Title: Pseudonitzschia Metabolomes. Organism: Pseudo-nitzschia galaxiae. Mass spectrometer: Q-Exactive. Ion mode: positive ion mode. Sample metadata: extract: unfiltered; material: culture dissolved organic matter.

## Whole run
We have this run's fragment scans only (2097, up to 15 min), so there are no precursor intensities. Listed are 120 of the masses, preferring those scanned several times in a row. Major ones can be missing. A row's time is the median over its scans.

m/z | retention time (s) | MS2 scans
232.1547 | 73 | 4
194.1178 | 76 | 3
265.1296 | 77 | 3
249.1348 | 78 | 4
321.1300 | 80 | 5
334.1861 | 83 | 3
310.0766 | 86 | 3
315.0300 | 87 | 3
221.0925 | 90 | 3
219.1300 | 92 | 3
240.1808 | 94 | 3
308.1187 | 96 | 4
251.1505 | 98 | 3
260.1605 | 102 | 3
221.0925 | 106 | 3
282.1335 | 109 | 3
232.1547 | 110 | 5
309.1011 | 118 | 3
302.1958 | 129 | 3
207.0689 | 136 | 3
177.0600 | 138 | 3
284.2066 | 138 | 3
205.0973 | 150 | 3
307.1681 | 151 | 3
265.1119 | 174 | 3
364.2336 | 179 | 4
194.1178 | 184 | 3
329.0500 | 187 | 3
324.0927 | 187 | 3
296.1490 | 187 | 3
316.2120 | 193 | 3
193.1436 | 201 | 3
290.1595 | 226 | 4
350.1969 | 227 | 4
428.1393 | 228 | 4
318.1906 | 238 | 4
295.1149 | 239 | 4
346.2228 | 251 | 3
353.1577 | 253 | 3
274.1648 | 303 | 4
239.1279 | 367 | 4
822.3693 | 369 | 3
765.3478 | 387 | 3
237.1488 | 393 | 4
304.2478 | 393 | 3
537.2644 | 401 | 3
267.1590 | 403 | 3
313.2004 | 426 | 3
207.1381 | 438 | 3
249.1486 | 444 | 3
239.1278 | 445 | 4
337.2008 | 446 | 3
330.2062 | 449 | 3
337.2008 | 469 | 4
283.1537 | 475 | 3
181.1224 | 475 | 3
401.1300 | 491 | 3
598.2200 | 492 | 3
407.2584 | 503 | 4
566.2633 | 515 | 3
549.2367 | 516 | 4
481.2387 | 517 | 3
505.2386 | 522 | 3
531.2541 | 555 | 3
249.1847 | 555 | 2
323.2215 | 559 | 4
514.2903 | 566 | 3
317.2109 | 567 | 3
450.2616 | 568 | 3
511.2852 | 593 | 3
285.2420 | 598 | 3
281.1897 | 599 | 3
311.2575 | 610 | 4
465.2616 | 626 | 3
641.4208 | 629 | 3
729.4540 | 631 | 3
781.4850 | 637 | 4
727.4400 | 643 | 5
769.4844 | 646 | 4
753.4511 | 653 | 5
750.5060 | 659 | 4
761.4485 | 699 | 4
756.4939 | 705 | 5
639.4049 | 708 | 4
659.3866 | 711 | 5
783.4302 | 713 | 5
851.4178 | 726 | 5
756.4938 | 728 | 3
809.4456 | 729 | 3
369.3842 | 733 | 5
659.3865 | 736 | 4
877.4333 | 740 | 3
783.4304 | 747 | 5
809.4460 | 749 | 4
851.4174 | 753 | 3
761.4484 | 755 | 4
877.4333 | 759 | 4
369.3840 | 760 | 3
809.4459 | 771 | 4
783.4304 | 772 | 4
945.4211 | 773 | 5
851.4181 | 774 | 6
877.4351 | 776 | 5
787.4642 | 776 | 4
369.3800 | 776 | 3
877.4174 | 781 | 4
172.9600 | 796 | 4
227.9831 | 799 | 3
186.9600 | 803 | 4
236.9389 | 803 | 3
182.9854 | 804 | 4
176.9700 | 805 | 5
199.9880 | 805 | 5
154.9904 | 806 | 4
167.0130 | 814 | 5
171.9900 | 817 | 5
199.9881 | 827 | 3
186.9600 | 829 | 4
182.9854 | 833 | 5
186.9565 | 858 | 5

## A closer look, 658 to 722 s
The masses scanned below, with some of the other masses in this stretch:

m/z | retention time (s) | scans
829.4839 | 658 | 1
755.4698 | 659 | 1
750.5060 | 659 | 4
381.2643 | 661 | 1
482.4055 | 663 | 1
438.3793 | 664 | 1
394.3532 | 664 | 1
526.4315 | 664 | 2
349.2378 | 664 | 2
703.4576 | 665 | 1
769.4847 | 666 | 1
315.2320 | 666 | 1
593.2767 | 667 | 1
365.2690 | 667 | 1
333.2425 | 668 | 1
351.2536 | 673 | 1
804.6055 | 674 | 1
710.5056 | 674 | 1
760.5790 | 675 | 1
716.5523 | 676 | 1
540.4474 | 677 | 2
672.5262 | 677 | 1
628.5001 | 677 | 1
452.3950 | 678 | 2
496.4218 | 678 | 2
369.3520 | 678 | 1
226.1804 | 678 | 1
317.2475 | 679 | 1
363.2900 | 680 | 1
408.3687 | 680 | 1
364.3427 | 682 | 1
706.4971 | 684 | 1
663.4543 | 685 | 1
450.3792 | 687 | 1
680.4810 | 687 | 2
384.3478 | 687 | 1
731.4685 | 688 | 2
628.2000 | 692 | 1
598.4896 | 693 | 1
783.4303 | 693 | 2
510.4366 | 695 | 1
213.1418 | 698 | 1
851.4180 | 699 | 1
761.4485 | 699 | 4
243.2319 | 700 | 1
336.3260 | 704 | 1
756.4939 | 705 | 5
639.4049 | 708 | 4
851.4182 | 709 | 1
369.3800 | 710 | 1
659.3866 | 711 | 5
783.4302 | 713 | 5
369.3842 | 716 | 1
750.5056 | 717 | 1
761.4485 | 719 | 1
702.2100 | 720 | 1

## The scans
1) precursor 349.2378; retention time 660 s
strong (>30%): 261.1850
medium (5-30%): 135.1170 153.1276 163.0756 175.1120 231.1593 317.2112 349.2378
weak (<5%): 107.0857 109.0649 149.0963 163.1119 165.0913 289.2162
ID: The ion is C21H33O4+. Estimated probability 1.00.
Peak formulas, by exact mass:
135.1170 C10H15+
153.1276 C10H17O+
163.0756 C10H11O2+
165.0913 C10H13O2+
175.1120 C12H15O+
231.1593 C12H23O4+
261.1850 C17H25O2+ loss of C4H8O2
317.2112 C20H29O3+ loss of CH4O
349.2378 precursor

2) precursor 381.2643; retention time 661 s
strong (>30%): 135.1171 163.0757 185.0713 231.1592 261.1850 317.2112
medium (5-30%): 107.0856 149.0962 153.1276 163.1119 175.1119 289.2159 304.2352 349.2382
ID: Ion C22H37O5+, likely [M+H]+ of C22H36O5; structure open. Estimated probability 0.86.
Peak formulas, by exact mass:
107.0856 C8H11+
135.1171 C10H15+
149.0962 C10H13O+
153.1276 C10H17O+
163.0757 C10H11O2+
163.1119 C11H15O+
175.1119 C12H15O+
231.1592 C12H23O4+
261.1850 C17H25O2+
289.2159 C19H29O2+ loss of C3H8O3
317.2112 C20H29O3+
349.2382 C21H33O4+ loss of CH4O

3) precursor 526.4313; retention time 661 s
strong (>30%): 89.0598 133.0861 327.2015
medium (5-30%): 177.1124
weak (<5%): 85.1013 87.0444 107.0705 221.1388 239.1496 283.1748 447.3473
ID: Ion C27H60NO8+, likely [M+NH4]+ of C27H56O8; structure open. Estimated probability 0.99.
Peak formulas, by exact mass:
239.1496 C10H23O6+
283.1748 C12H27O7+
327.2015 C14H31O8+
Candidates for C27H56O8 [M+NH4]+, with the chance of each:
CCCCCCCCCCCCCOCCOCCOCCOCCOCCOCCOCCO, p=0.19
CCCCCCCCCCCC(C)OCCOCCOCCOCCOCCOCCOCCO (in silico), p=0.10
something else, p=0.71

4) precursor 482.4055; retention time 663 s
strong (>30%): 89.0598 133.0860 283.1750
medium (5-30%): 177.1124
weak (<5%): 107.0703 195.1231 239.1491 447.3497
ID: Ion C25H56NO7+, likely [M+NH4]+ of C25H52O7; structure open. Estimated probability 0.89.
Peak formulas, by exact mass:
195.1231 C8H19O5+
239.1491 C10H23O6+
283.1750 C12H27O7+
Candidates for C25H52O7 [M+NH4]+, with the chance of each:
CCCCCCCCCCCCCOCCOCCOCCOCCOCCOCCO, p=0.27
CCCCCCCCCCCC(C)OCCOCCOCCOCCOCCOCCO (in silico), p=0.08
something else, p=0.65

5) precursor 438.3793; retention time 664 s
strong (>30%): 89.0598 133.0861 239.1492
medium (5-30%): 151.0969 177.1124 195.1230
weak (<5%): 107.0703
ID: Ion C23H52NO6+, likely [M+NH4]+ of C23H48O6; structure open. Estimated probability 0.89. Likely class: Organooxygen compounds.
Peak formulas, by exact mass:
151.0969 C6H15O4+
195.1230 C8H19O5+
239.1492 C10H23O6+
Candidates for C23H48O6 [M+NH4]+, with the chance of each:
2-[2-[2-[2-(2-tridecoxyethoxy)ethoxy]ethoxy]ethoxy]ethanol, CCCCCCCCCCCCCOCCOCCOCCOCCOCCO, p=0.20
CCCCCCCCCCCC(C)OCCOCCOCCOCCOCCO (in silico), p=0.11
something else, p=0.69

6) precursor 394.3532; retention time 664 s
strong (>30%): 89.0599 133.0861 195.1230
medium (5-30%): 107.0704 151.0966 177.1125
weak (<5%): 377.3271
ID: Ion C21H48NO5+, likely [M+NH4]+ of C21H44O5; structure open. Estimated probability 0.98.
Peak formulas, by exact mass:
107.0704 C4H11O3+
151.0966 C6H15O4+
195.1230 C8H19O5+
Candidates for C21H44O5 [M+NH4]+, with the chance of each:
2-[2-[2-(2-tridecoxyethoxy)ethoxy]ethoxy]ethanol, CCCCCCCCCCCCCOCCOCCOCCOCCO, p=0.13
2-[2-[2-(2-tridecan-7-yloxyethoxy)ethoxy]ethoxy]ethanol, CCCCCCC(CCCCCC)OCCOCCOCCOCCO, p=0.06
CCCCCCCCCCCC(C)OCCOCCOCCOCCO (in silico), p=0.04
something else, p=0.77

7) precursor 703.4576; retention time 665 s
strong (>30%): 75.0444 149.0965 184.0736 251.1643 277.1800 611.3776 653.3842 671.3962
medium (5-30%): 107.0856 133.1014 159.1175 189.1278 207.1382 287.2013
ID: Formula candidates: C44H63O7+, score 0.54. The first would be C44H62O7 as [M+H]+. If C44H63O7+: assigned product ions: 287.2013 C19H27O2+, 277.1800 C17H25O3+, 251.1643 C15H23O3+, 207.1382 C13H19O2+, 189.1278 C13H17O+, 159.1175 C12H15+, 149.0965 C10H13O+, 133.1014 C10H13+, 107.0856 C8H11+, 75.0444 C3H7O2+. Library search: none.

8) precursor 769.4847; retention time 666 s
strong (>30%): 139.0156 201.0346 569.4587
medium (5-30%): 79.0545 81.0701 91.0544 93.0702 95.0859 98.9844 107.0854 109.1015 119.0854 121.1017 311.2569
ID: Low-mass fragments fit 121.1017 C9H13+, 119.0854 C9H11+, 109.1015 C8H13+, 107.0854 C8H11+, 95.0859 C7H11+, 93.0702 C7H9+, 91.0544 C7H7+, 81.0701 C6H9+, 79.0545 C6H7+. Possible markers: 91.0544 (benzyl or tropylium). Formula: undetermined. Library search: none.

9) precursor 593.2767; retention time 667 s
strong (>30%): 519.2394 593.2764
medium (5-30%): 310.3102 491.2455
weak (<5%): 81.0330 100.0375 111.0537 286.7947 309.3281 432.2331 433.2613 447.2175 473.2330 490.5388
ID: Ion C35H37N4O5+, likely [M+H]+ of C35H36N4O5; structure open. Estimated probability 0.97.
Peak formulas, by exact mass:
432.2331 C31H30NO+
491.2455 C31H31N4O2+
519.2394 C32H31N4O3+ loss of C3H6O2
593.2764 precursor

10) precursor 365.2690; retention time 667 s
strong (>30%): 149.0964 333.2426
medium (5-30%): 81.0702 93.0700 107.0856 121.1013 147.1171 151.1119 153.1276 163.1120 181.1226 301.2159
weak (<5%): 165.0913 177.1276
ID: The ion is C22H37O4+. Estimated probability 1.00.
Peak formulas, by exact mass:
81.0702 C6H9+
93.0700 C7H9+
107.0856 C8H11+
121.1013 C9H13+
147.1171 C11H15+
149.0964 C10H13O+
151.1119 C10H15O+
153.1276 C10H17O+
163.1120 C11H15O+
165.0913 C10H13O2+
181.1226 C11H17O2+
301.2159 C20H29O2+
333.2426 C21H33O3+ loss of CH4O

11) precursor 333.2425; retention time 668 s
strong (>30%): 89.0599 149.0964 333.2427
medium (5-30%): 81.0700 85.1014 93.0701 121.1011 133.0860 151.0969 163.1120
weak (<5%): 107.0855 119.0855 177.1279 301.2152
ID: The ion is C21H33O3+. Estimated probability 1.00.
Peak formulas, by exact mass:
81.0700 C6H9+
85.1014 C6H13+
93.0701 C7H9+
107.0855 C8H11+
119.0855 C9H11+
121.1011 C9H13+
149.0964 C10H13O+
163.1120 C11H15O+
177.1279 C12H17O+
333.2427 precursor

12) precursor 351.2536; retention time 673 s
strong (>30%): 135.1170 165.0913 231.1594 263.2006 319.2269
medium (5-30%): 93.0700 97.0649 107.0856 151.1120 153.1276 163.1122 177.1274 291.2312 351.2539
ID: Ion C21H35O4+, likely [M+H]+ of C21H34O4; structure open. Estimated probability 0.90.
Peak formulas, by exact mass:
93.0700 C7H9+
97.0649 C6H9O+
107.0856 C8H11+
135.1170 C10H15+
151.1120 C10H15O+
153.1276 C10H17O+
163.1122 C11H15O+
165.0913 C10H13O2+
177.1274 C12H17O+
231.1594 C12H23O4+
263.2006 C17H27O2+ loss of C4H8O2
291.2312 C19H31O2+ loss of C2H4O2
319.2269 C20H31O3+ loss of CH4O
351.2539 precursor

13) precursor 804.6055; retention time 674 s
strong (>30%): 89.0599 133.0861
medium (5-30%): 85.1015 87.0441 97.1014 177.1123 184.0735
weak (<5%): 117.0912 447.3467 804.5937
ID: Ion C40H86NO14+, likely [M+NH4]+ of C40H82O14; structure open. Estimated probability 0.91.
Peak formulas, by exact mass:
85.1015 C6H13+
87.0441 C4H7O2+
89.0599 C4H9O2+
97.1014 C7H13+
133.0861 C6H13O3+
177.1123 C8H17O4+
Candidates for C40H82O14 [M+NH4]+, with the chance of each:
CCCCCCCCCCCCCCOCCOCCOCCOCCOCCOCCOCCOCCOCCOCCOCCOCCOCCO, p=0.49
something else, p=0.51

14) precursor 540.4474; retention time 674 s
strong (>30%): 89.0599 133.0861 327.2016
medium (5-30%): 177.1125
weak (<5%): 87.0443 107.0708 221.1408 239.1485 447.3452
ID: Tentatively CCCCCCCCCCCCCCOCCOCCOCCOCCOCCOCCOCCO or a related isomer (C28H58O8, [M+NH4]+). Estimated probability 0.61.
Peak formulas, by exact mass:
327.2016 C14H31O8+

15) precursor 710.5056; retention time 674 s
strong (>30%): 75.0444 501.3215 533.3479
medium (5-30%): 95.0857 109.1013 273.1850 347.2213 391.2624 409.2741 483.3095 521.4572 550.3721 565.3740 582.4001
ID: Low-mass fragments fit 109.1013 C8H13+, 95.0857 C7H11+, 75.0444 C3H7O2+. Formula: undetermined. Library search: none.

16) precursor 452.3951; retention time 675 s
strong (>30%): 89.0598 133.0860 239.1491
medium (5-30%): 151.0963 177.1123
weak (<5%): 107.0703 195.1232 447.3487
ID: [M+NH4]+ of C24H50O6; probably CCCCCCCCCCCCCCOCCOCCOCCOCCOCCO or a near isomer. Estimated probability 0.75.
Peak formulas, by exact mass:
107.0703 C4H11O3+
151.0963 C6H15O4+
195.1232 C8H19O5+
239.1491 C10H23O6+

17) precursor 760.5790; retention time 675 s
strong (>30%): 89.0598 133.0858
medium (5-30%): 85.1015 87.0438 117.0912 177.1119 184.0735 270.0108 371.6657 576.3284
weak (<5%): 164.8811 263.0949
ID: Ion C38H82NO13+, likely [M+NH4]+ of C38H78O13; structure open. Estimated probability 0.93. Likely class: Organooxygen compounds.
Peak formulas, by exact mass:
85.1015 C6H13+
87.0438 C4H7O2+
89.0598 C4H9O2+
117.0912 C6H13O2+
133.0858 C6H13O3+
177.1119 C8H17O4+

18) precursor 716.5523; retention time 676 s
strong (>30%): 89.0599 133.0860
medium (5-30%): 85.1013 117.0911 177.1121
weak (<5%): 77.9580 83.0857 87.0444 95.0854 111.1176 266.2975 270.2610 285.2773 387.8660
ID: Tentatively CCCCCCCCCCCCCCOCCOCCOCCOCCOCCOCCOCCOCCOCCOCCOCCO or a related isomer (C36H74O12, [M+NH4]+). Estimated probability 0.68. Likely class: Organooxygen compounds.
Peak formulas, by exact mass:
85.1013 C6H13+
89.0599 C4H9O2+
95.0854 C7H11+
117.0911 C6H13O2+
133.0860 C6H13O3+
177.1121 C8H17O4+

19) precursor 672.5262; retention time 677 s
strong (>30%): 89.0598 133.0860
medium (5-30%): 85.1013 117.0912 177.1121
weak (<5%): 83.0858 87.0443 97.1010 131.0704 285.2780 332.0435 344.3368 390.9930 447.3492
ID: Tentatively CCCCCCCCCCCCCCOCCOCCOCCOCCOCCOCCOCCOCCOCCOCCO or a related isomer (C34H70O11, [M+NH4]+). Estimated probability 0.57. Likely class: Organooxygen compounds.
Peak formulas, by exact mass:
83.0858 C6H11+
85.1013 C6H13+
87.0443 C4H7O2+
89.0598 C4H9O2+
117.0912 C6H13O2+
133.0860 C6H13O3+
177.1121 C8H17O4+

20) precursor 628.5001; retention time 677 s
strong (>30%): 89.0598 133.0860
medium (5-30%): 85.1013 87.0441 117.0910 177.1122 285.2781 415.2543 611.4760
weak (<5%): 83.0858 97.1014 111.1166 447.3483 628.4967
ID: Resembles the [M+NH4]+ spectrum of Polidocanol (CCCCCCCCCCCCOCCOCCOCCOCCOCCOCCOCCOCCOCCO, m/z 600.4681); the precursor differs by +C2H4. (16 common, 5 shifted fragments) Formula C32H66O10, [M+NH4]+. Suggests C2H4 more (chain two carbons longer, or two methyls). The scaffold is a hypothesis.
Peak formulas, by exact mass:
83.0858 C6H11+
85.1013 C6H13+
87.0441 C4H7O2+
89.0598 C4H9O2+
97.1014 C7H13+
111.1166 C8H15+
117.0910 C6H13O2+
133.0860 C6H13O3+
177.1122 C8H17O4+
285.2781 C18H37O2+
415.2543 C18H39O10+
628.4967 precursor

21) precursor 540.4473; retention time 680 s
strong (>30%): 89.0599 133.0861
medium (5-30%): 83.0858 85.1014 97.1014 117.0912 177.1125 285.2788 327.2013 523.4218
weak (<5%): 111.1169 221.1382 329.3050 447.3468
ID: Tentatively CCCCCCCCCCCCCCOCCOCCOCCOCCOCCOCCOCCO or a related isomer (C28H58O8, [M+NH4]+). Estimated probability 0.52. Likely class: Organooxygen compounds.
Peak formulas, by exact mass:
83.0858 C6H11+
85.1014 C6H13+
97.1014 C7H13+
117.0912 C6H13O2+
285.2788 C18H37O2+
327.2013 C14H31O8+
523.4218 C28H59O8+ loss of NH3

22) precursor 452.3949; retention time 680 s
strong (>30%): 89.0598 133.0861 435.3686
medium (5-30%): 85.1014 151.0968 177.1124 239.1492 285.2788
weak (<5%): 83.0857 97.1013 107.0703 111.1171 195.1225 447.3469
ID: [M+NH4]+ of C24H50O6; probably CCCCCCCCCCCCCCOCCOCCOCCOCCOCCO or a near isomer. Estimated probability 0.73.
Peak formulas, by exact mass:
85.1014 C6H13+
97.1013 C7H13+
151.0968 C6H15O4+
239.1492 C10H23O6+
435.3686 C24H51O6+ loss of NH3

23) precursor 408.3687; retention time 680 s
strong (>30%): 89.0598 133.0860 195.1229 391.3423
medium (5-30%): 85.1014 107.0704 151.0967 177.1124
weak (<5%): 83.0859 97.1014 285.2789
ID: Tentatively 2-[2-[2-(2-tetradecoxyethoxy)ethoxy]ethoxy]ethanol, CCCCCCCCCCCCCCOCCOCCOCCOCCO or a related isomer (C22H46O5, [M+NH4]+). Estimated probability 0.69.
Peak formulas, by exact mass:
85.1014 C6H13+
107.0704 C4H11O3+
151.0967 C6H15O4+
195.1229 C8H19O5+
391.3423 C22H47O5+ loss of NH3

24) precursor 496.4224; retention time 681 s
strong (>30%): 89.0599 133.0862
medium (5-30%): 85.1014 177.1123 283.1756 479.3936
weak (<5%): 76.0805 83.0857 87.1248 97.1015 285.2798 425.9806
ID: Ion C26H58NO7+, likely [M+NH4]+ of C26H54O7; structure open. This scan alone may not settle the call. Estimated probability 0.84.
Peak formulas, by exact mass:
85.1014 C6H13+
283.1756 C12H27O7+
479.3936 C26H55O7+ loss of NH3
Candidates for C26H54O7 [M+NH4]+, with the chance of each:
3,6,9,12,15,18-Hexaoxadotriacontan-1-ol, CCCCCCCCCCCCCCOCCOCCOCCOCCOCCOCCO, p=0.28
CCCCCCCCCCCCC(C)OCCOCCOCCOCCOCCOCCO (in silico), p=0.05
something else, p=0.67

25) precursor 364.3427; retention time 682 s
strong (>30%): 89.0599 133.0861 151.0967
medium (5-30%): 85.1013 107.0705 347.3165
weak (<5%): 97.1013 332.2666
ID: Tentatively 2-[2-(2-tetradecoxyethoxy)ethoxy]ethanol, CCCCCCCCCCCCCCOCCOCCOCCO or a related isomer (C20H42O4, [M+NH4]+). Estimated probability 0.61. Likely class: Organooxygen compounds.
Peak formulas, by exact mass:
85.1013 C6H13+
107.0705 C4H11O3+
151.0967 C6H15O4+
347.3165 C20H43O4+ loss of NH3

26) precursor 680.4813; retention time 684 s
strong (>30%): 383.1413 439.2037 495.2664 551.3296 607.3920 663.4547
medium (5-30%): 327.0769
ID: [M+NH4]+ of C42H63O4P, probably Tris(2,4-di-tert-butylphenyl)phosphate, CC(C)(C)c1ccc(OP(=O)(Oc2ccc(C(C)(C)C)cc2C(C)(C)C)Oc2ccc(C(C)(C)C)cc2C(C)(C)C)c(C(C)(C)C)c1. Estimated probability 0.84.
Peak formulas, by exact mass:
383.1413 C22H24O4P+
439.2037 C26H32O4P+
495.2664 C30H40O4P+
551.3296 C34H48O4P+
607.3920 C38H56O4P+ loss of C4H11N
663.4547 C42H64O4P+ loss of NH3
Candidates for C42H63O4P [M+NH4]+, with the chance of each:
Tris(2,4-di-tert-butylphenyl)phosphate, CC(C)(C)c1ccc(OP(=O)(Oc2ccc(C(C)(C)C)cc2C(C)(C)C)Oc2ccc(C(C)(C)C)cc2C(C)(C)C)c(C(C)(C)C)c1, p=0.84
something else, p=0.16

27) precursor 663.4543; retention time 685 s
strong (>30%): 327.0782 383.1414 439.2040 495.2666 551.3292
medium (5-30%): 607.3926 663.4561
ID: Comes out with scan 26, and the two masses fit one molecule, C42H63O4P, as [M+NH4]+ there and [M+H]+ here. [M+H]+ of C42H63O4P, probably Tris(2,4-di-tert-butylphenyl)phosphate, CC(C)(C)c1ccc(OP(=O)(Oc2ccc(C(C)(C)C)cc2C(C)(C)C)Oc2ccc(C(C)(C)C)cc2C(C)(C)C)c(C(C)(C)C)c1. Estimated probability 0.77.
Peak formulas, by exact mass:
327.0782 C18H16O4P+
383.1414 C22H24O4P+
439.2040 C26H32O4P+
495.2666 C30H40O4P+
551.3292 C34H48O4P+
607.3926 C38H56O4P+ loss of C4H8
663.4561 precursor
Candidates for C42H63O4P [M+H]+, with the chance of each:
Tris(2,4-di-tert-butylphenyl)phosphate, CC(C)(C)c1ccc(OP(=O)(Oc2ccc(C(C)(C)C)cc2C(C)(C)C)Oc2ccc(C(C)(C)C)cc2C(C)(C)C)c(C(C)(C)C)c1, p=0.77
tris(3,5-ditert-butylphenyl) phosphate, CC(C)(C)c1cc(OP(=O)(Oc2cc(C(C)(C)C)cc(C(C)(C)C)c2)Oc2cc(C(C)(C)C)cc(C(C)(C)C)c2)cc(C(C)(C)C)c1, p=0.04
something else, p=0.19

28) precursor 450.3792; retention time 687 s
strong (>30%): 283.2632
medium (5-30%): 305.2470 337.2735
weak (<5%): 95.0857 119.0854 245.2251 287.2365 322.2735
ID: The ion is C24H52NO6+. Some main peaks are unassigned, so the spectrum may be mixed.

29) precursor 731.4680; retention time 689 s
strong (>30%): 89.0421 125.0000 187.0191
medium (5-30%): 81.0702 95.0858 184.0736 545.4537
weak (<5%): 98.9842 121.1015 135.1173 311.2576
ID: Low-mass fragments fit 95.0858 C7H11+, 81.0702 C6H9+. Formula: undetermined. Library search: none.

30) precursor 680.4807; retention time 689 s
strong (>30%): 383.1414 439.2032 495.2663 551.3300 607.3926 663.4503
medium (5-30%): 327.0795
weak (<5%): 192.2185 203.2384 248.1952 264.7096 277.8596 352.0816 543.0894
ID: [M+NH4]+ of C42H63O4P, probably Tris(2,4-di-tert-butylphenyl)phosphate, CC(C)(C)c1ccc(OP(=O)(Oc2ccc(C(C)(C)C)cc2C(C)(C)C)Oc2ccc(C(C)(C)C)cc2C(C)(C)C)c(C(C)(C)C)c1. Estimated probability 0.83.
Peak formulas, by exact mass:
327.0795 C18H16O4P+
383.1414 C22H24O4P+
439.2032 C26H32O4P+
495.2663 C30H40O4P+
551.3300 C34H48O4P+
607.3926 C38H56O4P+ loss of C4H11N
Candidates for C42H63O4P [M+NH4]+, with the chance of each:
Tris(2,4-di-tert-butylphenyl)phosphate, CC(C)(C)c1ccc(OP(=O)(Oc2ccc(C(C)(C)C)cc2C(C)(C)C)Oc2ccc(C(C)(C)C)cc2C(C)(C)C)c(C(C)(C)C)c1, p=0.83
something else, p=0.17

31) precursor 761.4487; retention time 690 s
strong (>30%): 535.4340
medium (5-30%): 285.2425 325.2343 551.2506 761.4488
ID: Likely the lipid SQDG 28:0 (C37H70O12S, [M+Na]+). Estimated probability 0.77.
Peak formulas, by exact mass:
285.2425 C17H33O3+
325.2343 C17H34NaO4+
535.4340 C31H60NaO5+
551.2506 C23H44NaO11S+
761.4488 precursor

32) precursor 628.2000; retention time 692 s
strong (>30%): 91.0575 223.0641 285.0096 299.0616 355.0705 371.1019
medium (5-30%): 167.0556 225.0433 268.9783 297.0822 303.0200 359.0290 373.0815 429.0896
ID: Reads as siloxane background ion. Estimated probability 0.95.

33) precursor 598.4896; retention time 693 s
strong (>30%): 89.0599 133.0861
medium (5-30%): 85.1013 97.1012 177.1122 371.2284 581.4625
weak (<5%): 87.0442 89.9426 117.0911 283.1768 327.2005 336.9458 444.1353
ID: Tentatively CCCCCCCCCCCCCCCOCCOCCOCCOCCOCCOCCOCCOCCO or a related isomer (C31H64O9, [M+NH4]+). Estimated probability 0.68.
Peak formulas, by exact mass:
85.1013 C6H13+
97.1012 C7H13+
371.2284 C16H35O9+
581.4625 C31H65O9+ loss of NH3

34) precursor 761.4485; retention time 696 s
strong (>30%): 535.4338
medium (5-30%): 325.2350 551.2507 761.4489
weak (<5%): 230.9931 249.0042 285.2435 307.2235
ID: Likely the lipid SQDG 28:0 (C37H70O12S, [M+Na]+). Estimated probability 0.77.
Peak formulas, by exact mass:
325.2350 C17H34NaO4+
535.4338 C31H60NaO5+
761.4489 precursor

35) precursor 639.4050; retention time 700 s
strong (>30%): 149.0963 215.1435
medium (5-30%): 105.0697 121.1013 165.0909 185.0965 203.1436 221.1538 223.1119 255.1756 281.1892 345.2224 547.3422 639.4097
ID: Best ion formula, uncertain: C42H55O5+. Estimated probability 0.58.
Peak formulas, by exact mass:
105.0697 C8H9+
121.1013 C9H13+
149.0963 C10H13O+
165.0909 C10H13O2+
185.0965 C13H13O+
203.1436 C14H19O+
215.1435 C15H19O+
221.1538 C14H21O2+
223.1119 C16H15O+
345.2224 C25H29O+
547.3422 C35H47O5+ loss of C7H8
639.4097 precursor

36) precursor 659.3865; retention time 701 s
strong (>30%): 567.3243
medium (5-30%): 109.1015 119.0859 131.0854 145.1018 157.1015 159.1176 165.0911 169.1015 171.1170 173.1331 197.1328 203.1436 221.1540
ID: Low-mass fragments fit 173.1331 C13H17+, 171.1170 C13H15+, 169.1015 C13H13+, 157.1015 C12H13+, 145.1018 C11H13+, 131.0854 C10H11+, 119.0859 C9H11+, 109.1015 C8H13+. Formula candidates: C31H55N4O11+, score 0.23. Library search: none.

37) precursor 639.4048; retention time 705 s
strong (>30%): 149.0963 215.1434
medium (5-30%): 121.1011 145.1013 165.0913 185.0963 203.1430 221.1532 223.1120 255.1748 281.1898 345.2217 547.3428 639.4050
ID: Best ion formula, uncertain: C42H55O5+. Estimated probability 0.58.
Peak formulas, by exact mass:
121.1011 C9H13+
145.1013 C11H13+
149.0963 C10H13O+
165.0913 C10H13O2+
185.0963 C13H13O+
203.1430 C14H19O+
215.1434 C15H19O+
221.1532 C14H21O2+
223.1120 C16H15O+
255.1748 C18H23O+
281.1898 C20H25O+
345.2217 C25H29O+
547.3428 C35H47O5+ loss of C7H8
639.4050 precursor

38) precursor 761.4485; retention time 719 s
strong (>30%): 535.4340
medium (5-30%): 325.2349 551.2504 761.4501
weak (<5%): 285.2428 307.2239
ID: Likely the lipid SQDG 28:0 (C37H70O12S, [M+Na]+). Estimated probability 0.77.
Peak formulas, by exact mass:
325.2349 C17H34NaO4+
535.4340 C31H60NaO5+
551.2504 C23H44NaO11S+
761.4501 precursor

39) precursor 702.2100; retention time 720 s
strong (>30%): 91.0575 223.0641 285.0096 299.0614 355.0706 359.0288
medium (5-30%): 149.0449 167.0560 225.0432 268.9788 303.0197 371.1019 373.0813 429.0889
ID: Reads as siloxane background ion. Estimated probability 0.95.

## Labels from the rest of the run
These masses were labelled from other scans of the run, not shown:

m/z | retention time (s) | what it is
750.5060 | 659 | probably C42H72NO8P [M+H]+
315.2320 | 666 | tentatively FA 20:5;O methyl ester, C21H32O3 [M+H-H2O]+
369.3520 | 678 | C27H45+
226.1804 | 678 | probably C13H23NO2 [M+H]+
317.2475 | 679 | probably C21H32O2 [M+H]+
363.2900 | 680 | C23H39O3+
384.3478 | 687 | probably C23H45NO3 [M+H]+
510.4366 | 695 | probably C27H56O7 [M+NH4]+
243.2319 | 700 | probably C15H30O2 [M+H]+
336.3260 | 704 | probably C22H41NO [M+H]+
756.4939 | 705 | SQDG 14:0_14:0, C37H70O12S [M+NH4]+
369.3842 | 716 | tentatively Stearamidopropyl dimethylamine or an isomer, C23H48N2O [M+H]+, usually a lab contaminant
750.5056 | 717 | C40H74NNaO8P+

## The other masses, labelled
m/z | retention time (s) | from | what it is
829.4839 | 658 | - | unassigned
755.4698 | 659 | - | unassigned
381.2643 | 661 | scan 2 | probably C22H36O5 [M+H]+
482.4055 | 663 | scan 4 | probably C25H52O7 [M+NH4]+
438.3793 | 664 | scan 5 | probably C23H48O6 [M+NH4]+
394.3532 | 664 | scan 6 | probably C21H44O5 [M+NH4]+
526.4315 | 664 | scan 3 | probably C27H56O8 [M+NH4]+
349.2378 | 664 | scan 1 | C21H33O4+
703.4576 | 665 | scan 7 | unassigned
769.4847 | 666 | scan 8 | unassigned
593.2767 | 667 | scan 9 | probably C35H36N4O5 [M+H]+
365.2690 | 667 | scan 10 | C22H37O4+
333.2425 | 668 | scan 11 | C21H33O3+
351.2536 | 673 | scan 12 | probably C21H34O4 [M+H]+
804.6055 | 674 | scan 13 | probably C40H82O14 [M+NH4]+
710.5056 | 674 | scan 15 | unassigned
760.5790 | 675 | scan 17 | probably C38H78O13 [M+NH4]+
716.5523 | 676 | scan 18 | tentatively CCCCCCCCCCCCCCOCCOCCOCCOCCOCCOCCOCCOCCOCCOCCOCCO or an isomer, C36H74O12 [M+NH4]+, usually a lab contaminant
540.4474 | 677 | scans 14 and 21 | tentatively CCCCCCCCCCCCCCOCCOCCOCCOCCOCCOCCOCCO or an isomer, C28H58O8 [M+NH4]+, usually a lab contaminant
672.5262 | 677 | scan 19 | tentatively CCCCCCCCCCCCCCOCCOCCOCCOCCOCCOCCOCCOCCOCCOCCO or an isomer, C34H70O11 [M+NH4]+, usually a lab contaminant
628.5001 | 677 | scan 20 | probably C32H66O10 [M+NH4]+
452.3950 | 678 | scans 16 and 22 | likely CCCCCCCCCCCCCCOCCOCCOCCOCCOCCO or an isomer, C24H50O6 [M+NH4]+, usually a lab contaminant
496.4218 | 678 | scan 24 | probably C26H54O7 [M+NH4]+, in a PEG-type series, so probably a contaminant
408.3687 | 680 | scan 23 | tentatively 2-[2-[2-(2-tetradecoxyethoxy)ethoxy]ethoxy]ethanol or an isomer, C22H46O5 [M+NH4]+, usually a lab contaminant
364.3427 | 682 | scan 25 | tentatively 2-[2-(2-tetradecoxyethoxy)ethoxy]ethanol or an isomer, C20H42O4 [M+NH4]+, usually a lab contaminant
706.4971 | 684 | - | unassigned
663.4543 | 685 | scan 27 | likely Tris(2,4-di-tert-butylphenyl)phosphate, C42H63O4P [M+H]+, usually a lab contaminant
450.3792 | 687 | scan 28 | probably C24H52NO6+ (the spectrum may be mixed)
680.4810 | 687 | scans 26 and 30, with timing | probably [M+NH4]+ of the molecule that gives 663.4543 (likely Tris(2,4-di-tert-butylphenyl)phosphate), usually a lab contaminant
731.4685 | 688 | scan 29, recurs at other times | unassigned (perhaps background, or a peak's tail)
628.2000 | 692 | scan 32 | probably a siloxane background ion
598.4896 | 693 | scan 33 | tentatively CCCCCCCCCCCCCCCOCCOCCOCCOCCOCCOCCOCCOCCO or an isomer, C31H64O9 [M+NH4]+, usually a lab contaminant
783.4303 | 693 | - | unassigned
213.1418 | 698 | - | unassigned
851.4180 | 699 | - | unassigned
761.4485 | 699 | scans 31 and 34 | likely SQDG 28:0, C37H70O12S [M+Na]+
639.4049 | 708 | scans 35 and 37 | tentatively C42H55O5+
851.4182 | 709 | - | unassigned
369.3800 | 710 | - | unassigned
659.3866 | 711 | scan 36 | unassigned
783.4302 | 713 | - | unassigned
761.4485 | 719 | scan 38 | likely SQDG 28:0, C37H70O12S [M+Na]+
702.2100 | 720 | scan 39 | probably a siloxane background ion

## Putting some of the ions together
- At 685 s, 2 masses probably come from one molecule, likely Tris(2,4-di-tert-butylphenyl)phosphate (C42H63O4P), usually a lab contaminant: 663.4543 [M+H]+ and 680.4810 [M+NH4]+.